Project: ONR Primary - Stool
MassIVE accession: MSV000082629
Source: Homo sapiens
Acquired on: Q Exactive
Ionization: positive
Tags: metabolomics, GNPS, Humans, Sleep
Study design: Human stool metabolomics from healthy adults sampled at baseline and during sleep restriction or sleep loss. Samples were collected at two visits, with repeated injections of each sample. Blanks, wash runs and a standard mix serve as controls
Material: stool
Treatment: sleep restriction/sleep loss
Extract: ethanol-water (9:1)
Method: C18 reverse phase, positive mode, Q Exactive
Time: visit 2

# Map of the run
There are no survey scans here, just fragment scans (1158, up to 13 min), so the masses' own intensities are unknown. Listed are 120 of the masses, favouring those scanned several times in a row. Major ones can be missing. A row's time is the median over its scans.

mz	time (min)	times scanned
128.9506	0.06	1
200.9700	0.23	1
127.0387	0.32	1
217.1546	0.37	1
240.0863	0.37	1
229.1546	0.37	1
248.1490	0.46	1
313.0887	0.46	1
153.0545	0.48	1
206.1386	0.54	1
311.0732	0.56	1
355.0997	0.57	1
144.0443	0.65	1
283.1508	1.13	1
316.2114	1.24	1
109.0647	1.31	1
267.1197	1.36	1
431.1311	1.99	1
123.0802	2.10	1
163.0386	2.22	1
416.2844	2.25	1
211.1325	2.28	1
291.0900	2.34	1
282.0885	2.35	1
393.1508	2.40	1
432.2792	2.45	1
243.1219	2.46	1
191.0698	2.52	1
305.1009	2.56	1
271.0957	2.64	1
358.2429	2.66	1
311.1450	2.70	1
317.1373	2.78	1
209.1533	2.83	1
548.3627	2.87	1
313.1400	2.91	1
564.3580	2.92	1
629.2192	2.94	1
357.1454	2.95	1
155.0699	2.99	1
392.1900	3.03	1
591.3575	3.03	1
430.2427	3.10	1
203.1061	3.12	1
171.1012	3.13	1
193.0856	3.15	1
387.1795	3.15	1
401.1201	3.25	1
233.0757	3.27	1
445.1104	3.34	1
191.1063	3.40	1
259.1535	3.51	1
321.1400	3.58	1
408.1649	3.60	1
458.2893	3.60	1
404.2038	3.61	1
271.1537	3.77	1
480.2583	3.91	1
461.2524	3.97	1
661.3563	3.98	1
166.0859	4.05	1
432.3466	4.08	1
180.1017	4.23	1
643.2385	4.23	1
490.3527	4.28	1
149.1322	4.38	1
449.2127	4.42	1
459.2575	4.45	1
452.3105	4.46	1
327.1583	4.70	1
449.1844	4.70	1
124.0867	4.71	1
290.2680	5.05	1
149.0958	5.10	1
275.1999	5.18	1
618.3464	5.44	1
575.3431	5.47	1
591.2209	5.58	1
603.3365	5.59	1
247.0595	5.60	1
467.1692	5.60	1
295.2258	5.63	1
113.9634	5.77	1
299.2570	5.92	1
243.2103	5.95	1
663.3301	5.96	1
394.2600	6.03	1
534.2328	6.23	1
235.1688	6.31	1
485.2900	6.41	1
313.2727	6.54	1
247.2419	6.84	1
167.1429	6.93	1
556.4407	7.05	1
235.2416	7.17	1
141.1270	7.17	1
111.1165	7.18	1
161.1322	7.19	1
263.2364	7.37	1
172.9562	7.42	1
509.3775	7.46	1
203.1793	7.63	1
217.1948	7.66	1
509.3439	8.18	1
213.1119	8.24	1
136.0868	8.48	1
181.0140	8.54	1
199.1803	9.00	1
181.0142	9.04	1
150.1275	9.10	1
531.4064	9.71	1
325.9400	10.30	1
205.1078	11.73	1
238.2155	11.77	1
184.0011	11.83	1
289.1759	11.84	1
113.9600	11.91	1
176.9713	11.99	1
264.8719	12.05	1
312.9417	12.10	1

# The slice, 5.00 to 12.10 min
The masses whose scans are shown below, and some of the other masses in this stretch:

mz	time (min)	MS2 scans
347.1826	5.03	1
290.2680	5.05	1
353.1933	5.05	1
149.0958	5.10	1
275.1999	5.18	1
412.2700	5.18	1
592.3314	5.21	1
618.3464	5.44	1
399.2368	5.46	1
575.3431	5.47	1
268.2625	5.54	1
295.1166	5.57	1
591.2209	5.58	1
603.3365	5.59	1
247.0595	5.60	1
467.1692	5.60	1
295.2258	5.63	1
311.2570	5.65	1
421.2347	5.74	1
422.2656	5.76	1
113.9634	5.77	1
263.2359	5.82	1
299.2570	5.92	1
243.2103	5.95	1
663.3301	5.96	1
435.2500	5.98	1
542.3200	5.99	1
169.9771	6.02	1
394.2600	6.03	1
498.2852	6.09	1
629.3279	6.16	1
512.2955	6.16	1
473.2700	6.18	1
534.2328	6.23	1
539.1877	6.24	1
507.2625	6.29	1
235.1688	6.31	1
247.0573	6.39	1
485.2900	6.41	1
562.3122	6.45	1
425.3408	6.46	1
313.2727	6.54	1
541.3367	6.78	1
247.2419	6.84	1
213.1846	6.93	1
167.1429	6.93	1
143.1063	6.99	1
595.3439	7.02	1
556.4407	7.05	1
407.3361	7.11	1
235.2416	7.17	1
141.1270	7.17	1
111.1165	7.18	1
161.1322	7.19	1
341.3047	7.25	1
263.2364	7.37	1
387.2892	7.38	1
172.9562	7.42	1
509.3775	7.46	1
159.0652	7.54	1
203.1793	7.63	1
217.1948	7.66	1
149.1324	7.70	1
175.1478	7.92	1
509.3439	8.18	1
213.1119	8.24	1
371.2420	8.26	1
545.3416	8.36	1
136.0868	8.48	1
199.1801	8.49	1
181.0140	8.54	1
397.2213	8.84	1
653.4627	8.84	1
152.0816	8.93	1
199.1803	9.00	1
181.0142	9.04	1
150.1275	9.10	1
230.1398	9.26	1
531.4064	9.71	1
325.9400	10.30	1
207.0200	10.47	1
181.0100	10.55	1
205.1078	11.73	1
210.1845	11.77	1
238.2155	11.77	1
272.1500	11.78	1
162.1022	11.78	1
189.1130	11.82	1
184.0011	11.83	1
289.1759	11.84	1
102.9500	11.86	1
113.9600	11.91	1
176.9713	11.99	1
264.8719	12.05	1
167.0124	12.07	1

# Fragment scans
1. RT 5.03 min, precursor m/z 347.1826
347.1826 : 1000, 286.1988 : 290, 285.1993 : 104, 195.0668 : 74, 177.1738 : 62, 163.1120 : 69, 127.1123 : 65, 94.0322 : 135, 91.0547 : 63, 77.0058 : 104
Ion formula probably C18H28NaO5+. A better scan would help confirm this.

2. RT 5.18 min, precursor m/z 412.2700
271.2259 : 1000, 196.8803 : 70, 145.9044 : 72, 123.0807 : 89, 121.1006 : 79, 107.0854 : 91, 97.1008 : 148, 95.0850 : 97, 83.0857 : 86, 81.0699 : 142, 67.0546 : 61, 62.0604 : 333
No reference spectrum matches. Formula: undetermined. By mass alone: 107.0854 C8H11+, 97.1008 C7H13+, 95.0850 C7H11+, 81.0699 C6H9+, 62.0604 C2H8NO+.

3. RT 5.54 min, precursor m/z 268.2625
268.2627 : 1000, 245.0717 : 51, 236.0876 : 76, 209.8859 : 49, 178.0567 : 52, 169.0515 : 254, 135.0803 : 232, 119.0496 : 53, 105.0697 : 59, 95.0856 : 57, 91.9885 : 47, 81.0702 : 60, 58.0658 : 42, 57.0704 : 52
Composition C17H34NO+; not identified further. A better scan would help confirm this.

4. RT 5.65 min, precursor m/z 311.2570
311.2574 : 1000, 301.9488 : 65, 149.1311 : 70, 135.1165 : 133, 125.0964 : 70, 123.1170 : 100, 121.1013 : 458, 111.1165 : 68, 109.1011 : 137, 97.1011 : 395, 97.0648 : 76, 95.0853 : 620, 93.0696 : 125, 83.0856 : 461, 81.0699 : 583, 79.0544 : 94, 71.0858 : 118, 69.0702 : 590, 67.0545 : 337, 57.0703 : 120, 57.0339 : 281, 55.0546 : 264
Likely formula C19H36O4 ([M+H-H2O]+, ion C19H35O3+). Class: Glycerolipids.

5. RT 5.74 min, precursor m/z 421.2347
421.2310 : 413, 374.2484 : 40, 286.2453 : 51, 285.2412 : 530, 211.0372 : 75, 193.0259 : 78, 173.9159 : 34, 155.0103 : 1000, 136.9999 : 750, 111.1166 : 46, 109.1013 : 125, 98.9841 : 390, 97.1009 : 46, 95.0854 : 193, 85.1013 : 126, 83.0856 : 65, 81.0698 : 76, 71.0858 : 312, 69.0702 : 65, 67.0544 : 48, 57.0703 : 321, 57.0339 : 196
Likely the lipid LPG 14:0 (C20H41O9P, [M+H-2H2O]+).

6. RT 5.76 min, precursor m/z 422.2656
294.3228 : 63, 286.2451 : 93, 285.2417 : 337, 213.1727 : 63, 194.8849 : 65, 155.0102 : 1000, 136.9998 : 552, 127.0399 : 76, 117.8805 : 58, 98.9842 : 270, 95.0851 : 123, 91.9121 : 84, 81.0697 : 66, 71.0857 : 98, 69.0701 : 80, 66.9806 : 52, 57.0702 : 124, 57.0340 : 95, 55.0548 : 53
Ion formula probably C20H41NO6P+.
Structure candidates for C20H37O6P [M+NH4]+, most likely first:
CCCCCCC1CC1CCCCCCCC(=O)OCC1COP(=O)(O)O1 21%
other 79%

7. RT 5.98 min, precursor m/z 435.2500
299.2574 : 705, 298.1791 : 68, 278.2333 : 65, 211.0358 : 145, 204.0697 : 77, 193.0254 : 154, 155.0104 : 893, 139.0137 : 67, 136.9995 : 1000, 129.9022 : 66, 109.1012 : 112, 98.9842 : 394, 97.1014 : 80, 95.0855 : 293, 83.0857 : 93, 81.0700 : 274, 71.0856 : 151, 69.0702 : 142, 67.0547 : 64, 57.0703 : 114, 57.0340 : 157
A weak lead: LPG 15:0, C21H43O9P, [M+H-2H2O]+.

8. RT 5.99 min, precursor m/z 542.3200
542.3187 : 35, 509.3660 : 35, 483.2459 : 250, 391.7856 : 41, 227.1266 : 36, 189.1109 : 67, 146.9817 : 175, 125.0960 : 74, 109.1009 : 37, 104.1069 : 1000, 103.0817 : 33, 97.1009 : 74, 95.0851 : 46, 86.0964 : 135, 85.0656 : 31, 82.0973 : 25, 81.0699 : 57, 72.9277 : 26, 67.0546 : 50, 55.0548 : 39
Likely formula C26H50NO7P ([M+Na]+, ion C26H50NNaO7P+). Class: Glycerophospholipids.

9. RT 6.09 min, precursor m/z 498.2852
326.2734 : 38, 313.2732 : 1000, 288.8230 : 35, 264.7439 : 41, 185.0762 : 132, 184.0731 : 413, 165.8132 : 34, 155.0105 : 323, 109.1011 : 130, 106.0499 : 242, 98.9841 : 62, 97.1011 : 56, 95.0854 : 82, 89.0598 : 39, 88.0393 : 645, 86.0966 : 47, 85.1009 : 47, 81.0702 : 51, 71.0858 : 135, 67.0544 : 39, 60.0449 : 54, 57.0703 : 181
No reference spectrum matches. Ranked ion formulas (unconfirmed): C24H45NNaO6S+, score 0.09. By mass alone: 109.1011 C8H13+, 106.0499 C3H8NO3+, 88.0393 C3H6NO2+, 71.0858 C5H11+, 57.0703 C4H9+.

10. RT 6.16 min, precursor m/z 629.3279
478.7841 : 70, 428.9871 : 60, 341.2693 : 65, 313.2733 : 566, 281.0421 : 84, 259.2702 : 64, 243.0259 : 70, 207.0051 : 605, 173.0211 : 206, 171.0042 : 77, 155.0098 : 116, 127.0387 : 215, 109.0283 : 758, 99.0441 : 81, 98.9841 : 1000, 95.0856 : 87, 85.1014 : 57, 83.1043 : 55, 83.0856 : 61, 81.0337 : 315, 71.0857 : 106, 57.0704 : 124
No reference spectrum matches. Ranked ion formulas (unconfirmed): C28H54O13P+, score 0.72; C33H50NaO10+, score 0.27. If right, neutral C28H53O13P, [M+H]+. By mass alone: 127.0387 C6H7O3+, 109.0283 C6H5O2+, 95.0856 C7H11+, 81.0337 C5H5O+, 71.0857 C5H11+.

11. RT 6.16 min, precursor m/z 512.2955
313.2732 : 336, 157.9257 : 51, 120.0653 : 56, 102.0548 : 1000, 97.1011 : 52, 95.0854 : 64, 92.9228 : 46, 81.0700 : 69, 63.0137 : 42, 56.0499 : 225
Likely formula C23H46NO9P ([M+H]+, ion C23H47NO9P+).
Structure candidates for C23H46NO9P [M+H]+, most likely first:
CCCCCCCCCCCCCCCC(=O)OCC(O)COP(=O)(O)OC(C)C(N)C(=O)O 28%
other 72%

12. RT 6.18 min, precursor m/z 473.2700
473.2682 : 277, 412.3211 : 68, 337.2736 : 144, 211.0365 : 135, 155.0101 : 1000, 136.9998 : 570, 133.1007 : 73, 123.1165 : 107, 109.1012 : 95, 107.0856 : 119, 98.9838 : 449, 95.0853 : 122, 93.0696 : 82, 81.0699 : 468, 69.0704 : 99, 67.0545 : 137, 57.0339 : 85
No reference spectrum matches. Formula: undetermined. By mass alone: 123.1165 C9H15+, 107.0856 C8H11+, 95.0853 C7H11+, 81.0699 C6H9+, 67.0545 C5H7+.

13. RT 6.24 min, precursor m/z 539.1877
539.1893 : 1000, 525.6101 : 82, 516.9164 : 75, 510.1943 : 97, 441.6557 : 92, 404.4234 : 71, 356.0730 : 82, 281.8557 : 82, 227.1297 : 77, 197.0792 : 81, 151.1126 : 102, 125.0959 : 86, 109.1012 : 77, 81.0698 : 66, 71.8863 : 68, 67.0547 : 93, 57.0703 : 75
Likely formula C27H32O10 ([M+Na]+, ion C27H32NaO10+). This ion alone may not settle the call.

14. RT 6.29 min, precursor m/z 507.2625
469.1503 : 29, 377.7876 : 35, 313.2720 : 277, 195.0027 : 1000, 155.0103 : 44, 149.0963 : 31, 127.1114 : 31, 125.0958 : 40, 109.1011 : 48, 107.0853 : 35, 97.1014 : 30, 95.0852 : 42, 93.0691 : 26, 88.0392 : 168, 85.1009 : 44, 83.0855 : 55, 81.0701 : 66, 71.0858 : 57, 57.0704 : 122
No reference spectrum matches. Formula: undetermined. By mass alone: 88.0392 C3H6NO2+, 83.0855 C6H11+, 81.0701 C6H9+, 71.0858 C5H11+.

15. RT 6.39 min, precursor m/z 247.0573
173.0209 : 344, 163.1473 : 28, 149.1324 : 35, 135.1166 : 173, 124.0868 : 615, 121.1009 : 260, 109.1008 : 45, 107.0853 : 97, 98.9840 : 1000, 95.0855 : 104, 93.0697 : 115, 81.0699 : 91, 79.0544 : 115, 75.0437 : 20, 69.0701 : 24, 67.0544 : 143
Likely formula C6H15O8P ([M+H]+, ion C6H16O8P+).
Structure candidates for C6H15O8P [M+H]+, most likely first:
glycero-3-phospho-(1'-glycerol), O=P(O)(OCC(O)CO)OCC(O)CO 49%
bis(1,3-dihydroxypropan-2-yl) hydrogen phosphate, O=P(O)(OC(CO)CO)OC(CO)CO 15%
other 36%

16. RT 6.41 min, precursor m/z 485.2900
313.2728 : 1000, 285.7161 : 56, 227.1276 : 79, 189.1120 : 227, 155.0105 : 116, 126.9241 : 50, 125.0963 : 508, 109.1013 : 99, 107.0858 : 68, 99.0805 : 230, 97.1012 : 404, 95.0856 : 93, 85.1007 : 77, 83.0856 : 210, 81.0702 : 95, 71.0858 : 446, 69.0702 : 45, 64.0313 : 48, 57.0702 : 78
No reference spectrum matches. Ranked ion formulas (unconfirmed): C29H41O6+, score 0.30. By mass alone: 125.0963 C8H13O+, 99.0805 C6H11O+, 97.1012 C7H13+, 83.0856 C6H11+, 71.0858 C5H11+.

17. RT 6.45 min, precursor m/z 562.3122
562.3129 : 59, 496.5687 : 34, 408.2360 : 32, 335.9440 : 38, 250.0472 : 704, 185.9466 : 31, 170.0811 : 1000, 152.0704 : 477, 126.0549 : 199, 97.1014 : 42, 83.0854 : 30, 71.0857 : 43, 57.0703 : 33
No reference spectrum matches. Ranked ion formulas (unconfirmed): C27H49NO9P+, score 0.52; C30H48N3O3S2+, score 0.10. If right, neutral C27H48NO9P, [M+H]+. By mass alone: 170.0811 C8H12NO3+, 152.0704 C8H10NO2+, 126.0549 C6H8NO2+.

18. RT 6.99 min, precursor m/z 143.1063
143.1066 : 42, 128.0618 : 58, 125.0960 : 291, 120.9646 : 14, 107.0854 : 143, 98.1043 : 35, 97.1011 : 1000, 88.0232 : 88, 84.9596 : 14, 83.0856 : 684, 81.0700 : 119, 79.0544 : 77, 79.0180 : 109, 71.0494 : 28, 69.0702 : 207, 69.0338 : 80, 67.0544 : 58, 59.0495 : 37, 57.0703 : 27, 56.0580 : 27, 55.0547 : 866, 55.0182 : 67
Tentatively gamma-Octanolactone, CCCCC1CCC(=O)O1 or a related isomer (C8H14O2, [M+H]+). Class: Lactones.
Structure candidates for C8H14O2 [M+H]+, most likely first:
gamma-Octanolactone, CCCCC1CCC(=O)O1 49%
CCCC1CCCC(=O)O1 17%
other 34%

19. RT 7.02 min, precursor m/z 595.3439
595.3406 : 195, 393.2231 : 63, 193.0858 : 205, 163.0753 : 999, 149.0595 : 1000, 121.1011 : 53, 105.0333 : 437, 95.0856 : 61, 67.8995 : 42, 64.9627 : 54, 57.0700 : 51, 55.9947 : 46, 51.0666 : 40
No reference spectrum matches. Ranked ion formulas (unconfirmed): C30H52NaO10+, score 0.57. If right, neutral C30H52O10, [M+Na]+. By mass alone: 121.1011 C9H13+, 95.0856 C7H11+, 57.0700 C4H9+.

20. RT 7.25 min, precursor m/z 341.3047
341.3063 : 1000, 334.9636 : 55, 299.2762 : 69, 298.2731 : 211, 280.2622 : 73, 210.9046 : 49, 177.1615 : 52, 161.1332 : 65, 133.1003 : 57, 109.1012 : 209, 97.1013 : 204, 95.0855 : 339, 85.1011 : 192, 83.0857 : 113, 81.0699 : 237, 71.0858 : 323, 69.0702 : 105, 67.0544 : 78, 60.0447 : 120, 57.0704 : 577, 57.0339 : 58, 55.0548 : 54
Likely the lipid MG 18:0 (C21H42O4, [M+H-H2O]+).

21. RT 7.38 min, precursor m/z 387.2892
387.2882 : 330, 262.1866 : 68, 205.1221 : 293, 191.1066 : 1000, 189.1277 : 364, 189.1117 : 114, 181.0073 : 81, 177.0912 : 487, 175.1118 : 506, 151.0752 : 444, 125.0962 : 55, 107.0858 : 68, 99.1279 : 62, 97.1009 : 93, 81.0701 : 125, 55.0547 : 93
Ion formula probably C25H39O3+.
Structure candidates, most likely first:
11'-Carboxy-gamma-chromanol, Cc1c(O)cc2c(c1C)OC(C)(CCCC(C)CCCC(C)CCC(=O)O)CC2 as [M+H-H2O]+ 25%
CC(=O)C(C)CCCC(C)=CCCC1(C)CCc2c(C)c(O)c(C)c(C)c2O1 as [M+H]+ 6%
other 69%

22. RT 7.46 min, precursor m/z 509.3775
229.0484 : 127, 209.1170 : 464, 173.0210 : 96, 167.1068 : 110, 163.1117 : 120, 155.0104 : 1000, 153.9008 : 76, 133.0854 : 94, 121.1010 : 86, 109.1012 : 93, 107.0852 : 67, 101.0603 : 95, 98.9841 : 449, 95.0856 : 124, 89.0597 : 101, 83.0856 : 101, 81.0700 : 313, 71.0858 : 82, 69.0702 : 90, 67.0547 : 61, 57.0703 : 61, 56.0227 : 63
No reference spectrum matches. Formula: undetermined. By mass alone: 167.1068 C10H15O2+, 163.1117 C11H15O+, 95.0856 C7H11+, 89.0597 C4H9O2+, 81.0700 C6H9+.

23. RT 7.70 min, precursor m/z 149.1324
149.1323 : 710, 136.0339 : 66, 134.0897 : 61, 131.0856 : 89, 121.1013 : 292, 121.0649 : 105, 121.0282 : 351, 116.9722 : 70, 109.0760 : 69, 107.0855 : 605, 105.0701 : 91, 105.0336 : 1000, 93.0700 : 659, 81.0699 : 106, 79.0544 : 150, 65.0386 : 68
Composition C11H17+; not identified further.

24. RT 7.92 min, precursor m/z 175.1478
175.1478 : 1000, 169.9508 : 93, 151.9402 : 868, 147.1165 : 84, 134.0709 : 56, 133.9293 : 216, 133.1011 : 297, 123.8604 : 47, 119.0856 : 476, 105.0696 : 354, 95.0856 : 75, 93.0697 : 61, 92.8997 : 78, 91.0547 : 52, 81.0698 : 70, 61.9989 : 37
Composition C13H19+; not identified further.

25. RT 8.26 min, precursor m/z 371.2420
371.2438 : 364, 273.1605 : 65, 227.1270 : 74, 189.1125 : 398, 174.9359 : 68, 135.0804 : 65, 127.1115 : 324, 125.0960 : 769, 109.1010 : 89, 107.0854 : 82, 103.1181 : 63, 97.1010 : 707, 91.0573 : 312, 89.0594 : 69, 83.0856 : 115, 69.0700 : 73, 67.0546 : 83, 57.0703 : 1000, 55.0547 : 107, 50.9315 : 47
Ion formula probably C20H35O6+.

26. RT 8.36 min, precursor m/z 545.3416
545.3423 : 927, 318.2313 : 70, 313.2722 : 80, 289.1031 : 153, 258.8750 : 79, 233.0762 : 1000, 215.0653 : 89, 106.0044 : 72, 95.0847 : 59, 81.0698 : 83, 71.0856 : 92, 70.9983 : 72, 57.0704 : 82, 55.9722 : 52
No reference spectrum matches. Formula: undetermined. By mass alone: 81.0698 C6H9+, 71.0856 C5H11+.

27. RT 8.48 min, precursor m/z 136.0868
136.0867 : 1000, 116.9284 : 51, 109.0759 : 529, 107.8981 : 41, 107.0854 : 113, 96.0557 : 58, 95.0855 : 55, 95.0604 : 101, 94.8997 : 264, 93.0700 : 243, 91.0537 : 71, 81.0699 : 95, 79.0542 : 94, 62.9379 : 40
Composition C7H10N3+; not identified further. A better scan would help confirm this.

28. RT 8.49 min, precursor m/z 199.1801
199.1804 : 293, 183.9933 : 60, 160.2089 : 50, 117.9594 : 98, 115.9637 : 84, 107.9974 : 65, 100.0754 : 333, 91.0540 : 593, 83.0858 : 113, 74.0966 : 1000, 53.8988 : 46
Likely formula C11H22N2O ([M+H]+, ion C11H23N2O+).
Structure candidates for C11H22N2O [M+H]+, most likely first:
3-cyclohexyl-1,1-diethylurea, CCN(CC)C(=O)NC1CCCCC1 20%
other 80%

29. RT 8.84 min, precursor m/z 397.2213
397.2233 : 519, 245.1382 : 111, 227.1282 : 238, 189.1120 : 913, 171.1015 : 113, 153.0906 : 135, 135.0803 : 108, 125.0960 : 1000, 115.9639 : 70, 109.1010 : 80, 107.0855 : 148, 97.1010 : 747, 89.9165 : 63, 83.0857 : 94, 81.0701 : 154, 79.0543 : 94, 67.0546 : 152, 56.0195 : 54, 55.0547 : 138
Ion formula probably C21H33O7+. This ion alone may not settle the call.

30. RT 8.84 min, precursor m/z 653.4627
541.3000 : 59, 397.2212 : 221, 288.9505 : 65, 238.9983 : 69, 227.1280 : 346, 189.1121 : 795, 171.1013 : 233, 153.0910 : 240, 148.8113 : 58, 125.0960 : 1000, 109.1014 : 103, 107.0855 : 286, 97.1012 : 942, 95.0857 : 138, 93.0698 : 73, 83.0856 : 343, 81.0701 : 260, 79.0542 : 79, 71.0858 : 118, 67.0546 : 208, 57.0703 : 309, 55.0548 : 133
Ion formula probably C37H65O9+.

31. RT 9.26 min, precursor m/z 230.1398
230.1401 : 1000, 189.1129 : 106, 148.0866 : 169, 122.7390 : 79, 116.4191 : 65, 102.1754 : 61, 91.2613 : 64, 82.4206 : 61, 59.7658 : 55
Composition C12H16N5+; not identified further. This ion alone may not settle the call.

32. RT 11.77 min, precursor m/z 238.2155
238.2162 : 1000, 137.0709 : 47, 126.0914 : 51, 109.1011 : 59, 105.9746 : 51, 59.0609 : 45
Composition C15H28NO+; not identified further. A better scan would help confirm this.

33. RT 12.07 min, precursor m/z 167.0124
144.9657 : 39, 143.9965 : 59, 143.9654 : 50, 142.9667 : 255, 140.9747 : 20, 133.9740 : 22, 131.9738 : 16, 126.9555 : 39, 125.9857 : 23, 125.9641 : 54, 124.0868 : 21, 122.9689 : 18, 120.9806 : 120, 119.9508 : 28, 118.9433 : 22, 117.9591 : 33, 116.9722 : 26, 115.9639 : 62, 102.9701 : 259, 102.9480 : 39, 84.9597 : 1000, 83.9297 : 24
Reads as inorganic or metal-containing ion.

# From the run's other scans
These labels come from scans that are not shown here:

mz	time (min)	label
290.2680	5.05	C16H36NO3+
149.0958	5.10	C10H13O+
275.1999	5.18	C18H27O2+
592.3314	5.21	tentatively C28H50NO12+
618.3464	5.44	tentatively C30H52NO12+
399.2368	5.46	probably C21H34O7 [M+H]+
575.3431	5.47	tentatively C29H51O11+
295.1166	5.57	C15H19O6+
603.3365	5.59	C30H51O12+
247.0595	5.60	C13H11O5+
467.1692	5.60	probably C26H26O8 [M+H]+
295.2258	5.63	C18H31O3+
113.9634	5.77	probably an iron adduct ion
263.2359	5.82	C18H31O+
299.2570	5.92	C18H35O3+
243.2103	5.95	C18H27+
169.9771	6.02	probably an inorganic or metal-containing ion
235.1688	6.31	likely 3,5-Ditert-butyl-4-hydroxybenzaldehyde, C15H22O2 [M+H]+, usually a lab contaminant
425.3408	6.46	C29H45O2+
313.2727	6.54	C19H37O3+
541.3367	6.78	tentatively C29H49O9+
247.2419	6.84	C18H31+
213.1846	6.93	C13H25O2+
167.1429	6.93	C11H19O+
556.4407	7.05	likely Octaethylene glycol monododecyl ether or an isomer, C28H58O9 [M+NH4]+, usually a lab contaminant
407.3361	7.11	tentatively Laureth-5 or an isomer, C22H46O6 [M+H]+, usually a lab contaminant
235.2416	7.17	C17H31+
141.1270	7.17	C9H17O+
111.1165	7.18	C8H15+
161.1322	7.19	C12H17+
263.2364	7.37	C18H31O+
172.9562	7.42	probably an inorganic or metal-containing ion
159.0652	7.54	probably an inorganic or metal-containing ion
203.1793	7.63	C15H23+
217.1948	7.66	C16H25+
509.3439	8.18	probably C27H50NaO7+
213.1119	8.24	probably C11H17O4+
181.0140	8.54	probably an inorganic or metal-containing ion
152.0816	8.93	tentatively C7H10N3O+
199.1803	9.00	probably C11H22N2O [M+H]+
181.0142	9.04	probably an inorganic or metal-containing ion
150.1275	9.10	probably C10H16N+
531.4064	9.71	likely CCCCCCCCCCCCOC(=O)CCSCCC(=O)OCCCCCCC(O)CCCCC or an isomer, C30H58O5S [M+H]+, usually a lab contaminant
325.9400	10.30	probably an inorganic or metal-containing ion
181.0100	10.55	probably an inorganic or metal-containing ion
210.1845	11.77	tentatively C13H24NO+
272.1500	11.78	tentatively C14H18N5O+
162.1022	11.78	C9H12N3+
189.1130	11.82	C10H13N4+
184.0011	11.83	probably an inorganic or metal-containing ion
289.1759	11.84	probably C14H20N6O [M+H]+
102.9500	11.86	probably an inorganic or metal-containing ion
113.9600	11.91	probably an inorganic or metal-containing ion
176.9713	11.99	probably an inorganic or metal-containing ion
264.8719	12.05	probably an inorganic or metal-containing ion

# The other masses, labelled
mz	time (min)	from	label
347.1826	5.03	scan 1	tentatively C18H28NaO5+
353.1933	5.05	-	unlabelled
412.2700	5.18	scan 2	unlabelled
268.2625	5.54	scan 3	probably C17H34NO+
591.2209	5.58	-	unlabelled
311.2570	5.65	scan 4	probably C19H36O4 [M+H-H2O]+
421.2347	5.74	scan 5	likely LPG 14:0, C20H41O9P [M+H-2H2O]+
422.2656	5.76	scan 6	tentatively C20H41NO6P+
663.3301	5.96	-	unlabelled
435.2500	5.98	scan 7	tentatively LPG 15:0, C21H43O9P [M+H-2H2O]+
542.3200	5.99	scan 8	probably C26H50NO7P [M+Na]+
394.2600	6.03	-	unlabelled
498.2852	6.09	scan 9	unlabelled
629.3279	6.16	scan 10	unlabelled
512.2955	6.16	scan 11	probably C23H46NO9P [M+H]+
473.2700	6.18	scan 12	unlabelled
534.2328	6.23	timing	probably [M+NH4]+ of the molecule that gives 539.1877 (C27H32O10)
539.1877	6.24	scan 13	probably C27H32O10 [M+Na]+
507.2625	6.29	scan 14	unlabelled
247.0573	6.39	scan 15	probably C6H15O8P [M+H]+
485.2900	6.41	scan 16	unlabelled
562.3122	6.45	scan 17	unlabelled
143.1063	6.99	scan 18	tentatively gamma-Octanolactone or an isomer, C8H14O2 [M+H]+
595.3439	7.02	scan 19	unlabelled
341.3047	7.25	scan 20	likely MG 18:0, C21H42O4 [M+H-H2O]+
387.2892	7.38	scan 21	tentatively C25H39O3+
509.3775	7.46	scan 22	unlabelled
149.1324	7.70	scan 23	C11H17+
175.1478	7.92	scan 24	probably C13H19+
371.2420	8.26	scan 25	tentatively C20H35O6+
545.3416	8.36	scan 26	unlabelled
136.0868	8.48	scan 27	probably C7H10N3+
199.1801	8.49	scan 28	probably C11H22N2O [M+H]+
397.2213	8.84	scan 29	tentatively C21H33O7+
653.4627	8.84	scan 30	tentatively C37H65O9+
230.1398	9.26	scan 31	probably C12H16N5+
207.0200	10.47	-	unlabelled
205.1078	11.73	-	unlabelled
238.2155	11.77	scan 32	probably C15H28NO+
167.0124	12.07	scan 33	probably an inorganic or metal-containing ion

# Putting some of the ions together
- At 6.24 min, 2 masses probably come from one molecule, C27H32O10: 539.1877 [M+Na]+ and 534.2328 [M+NH4]+.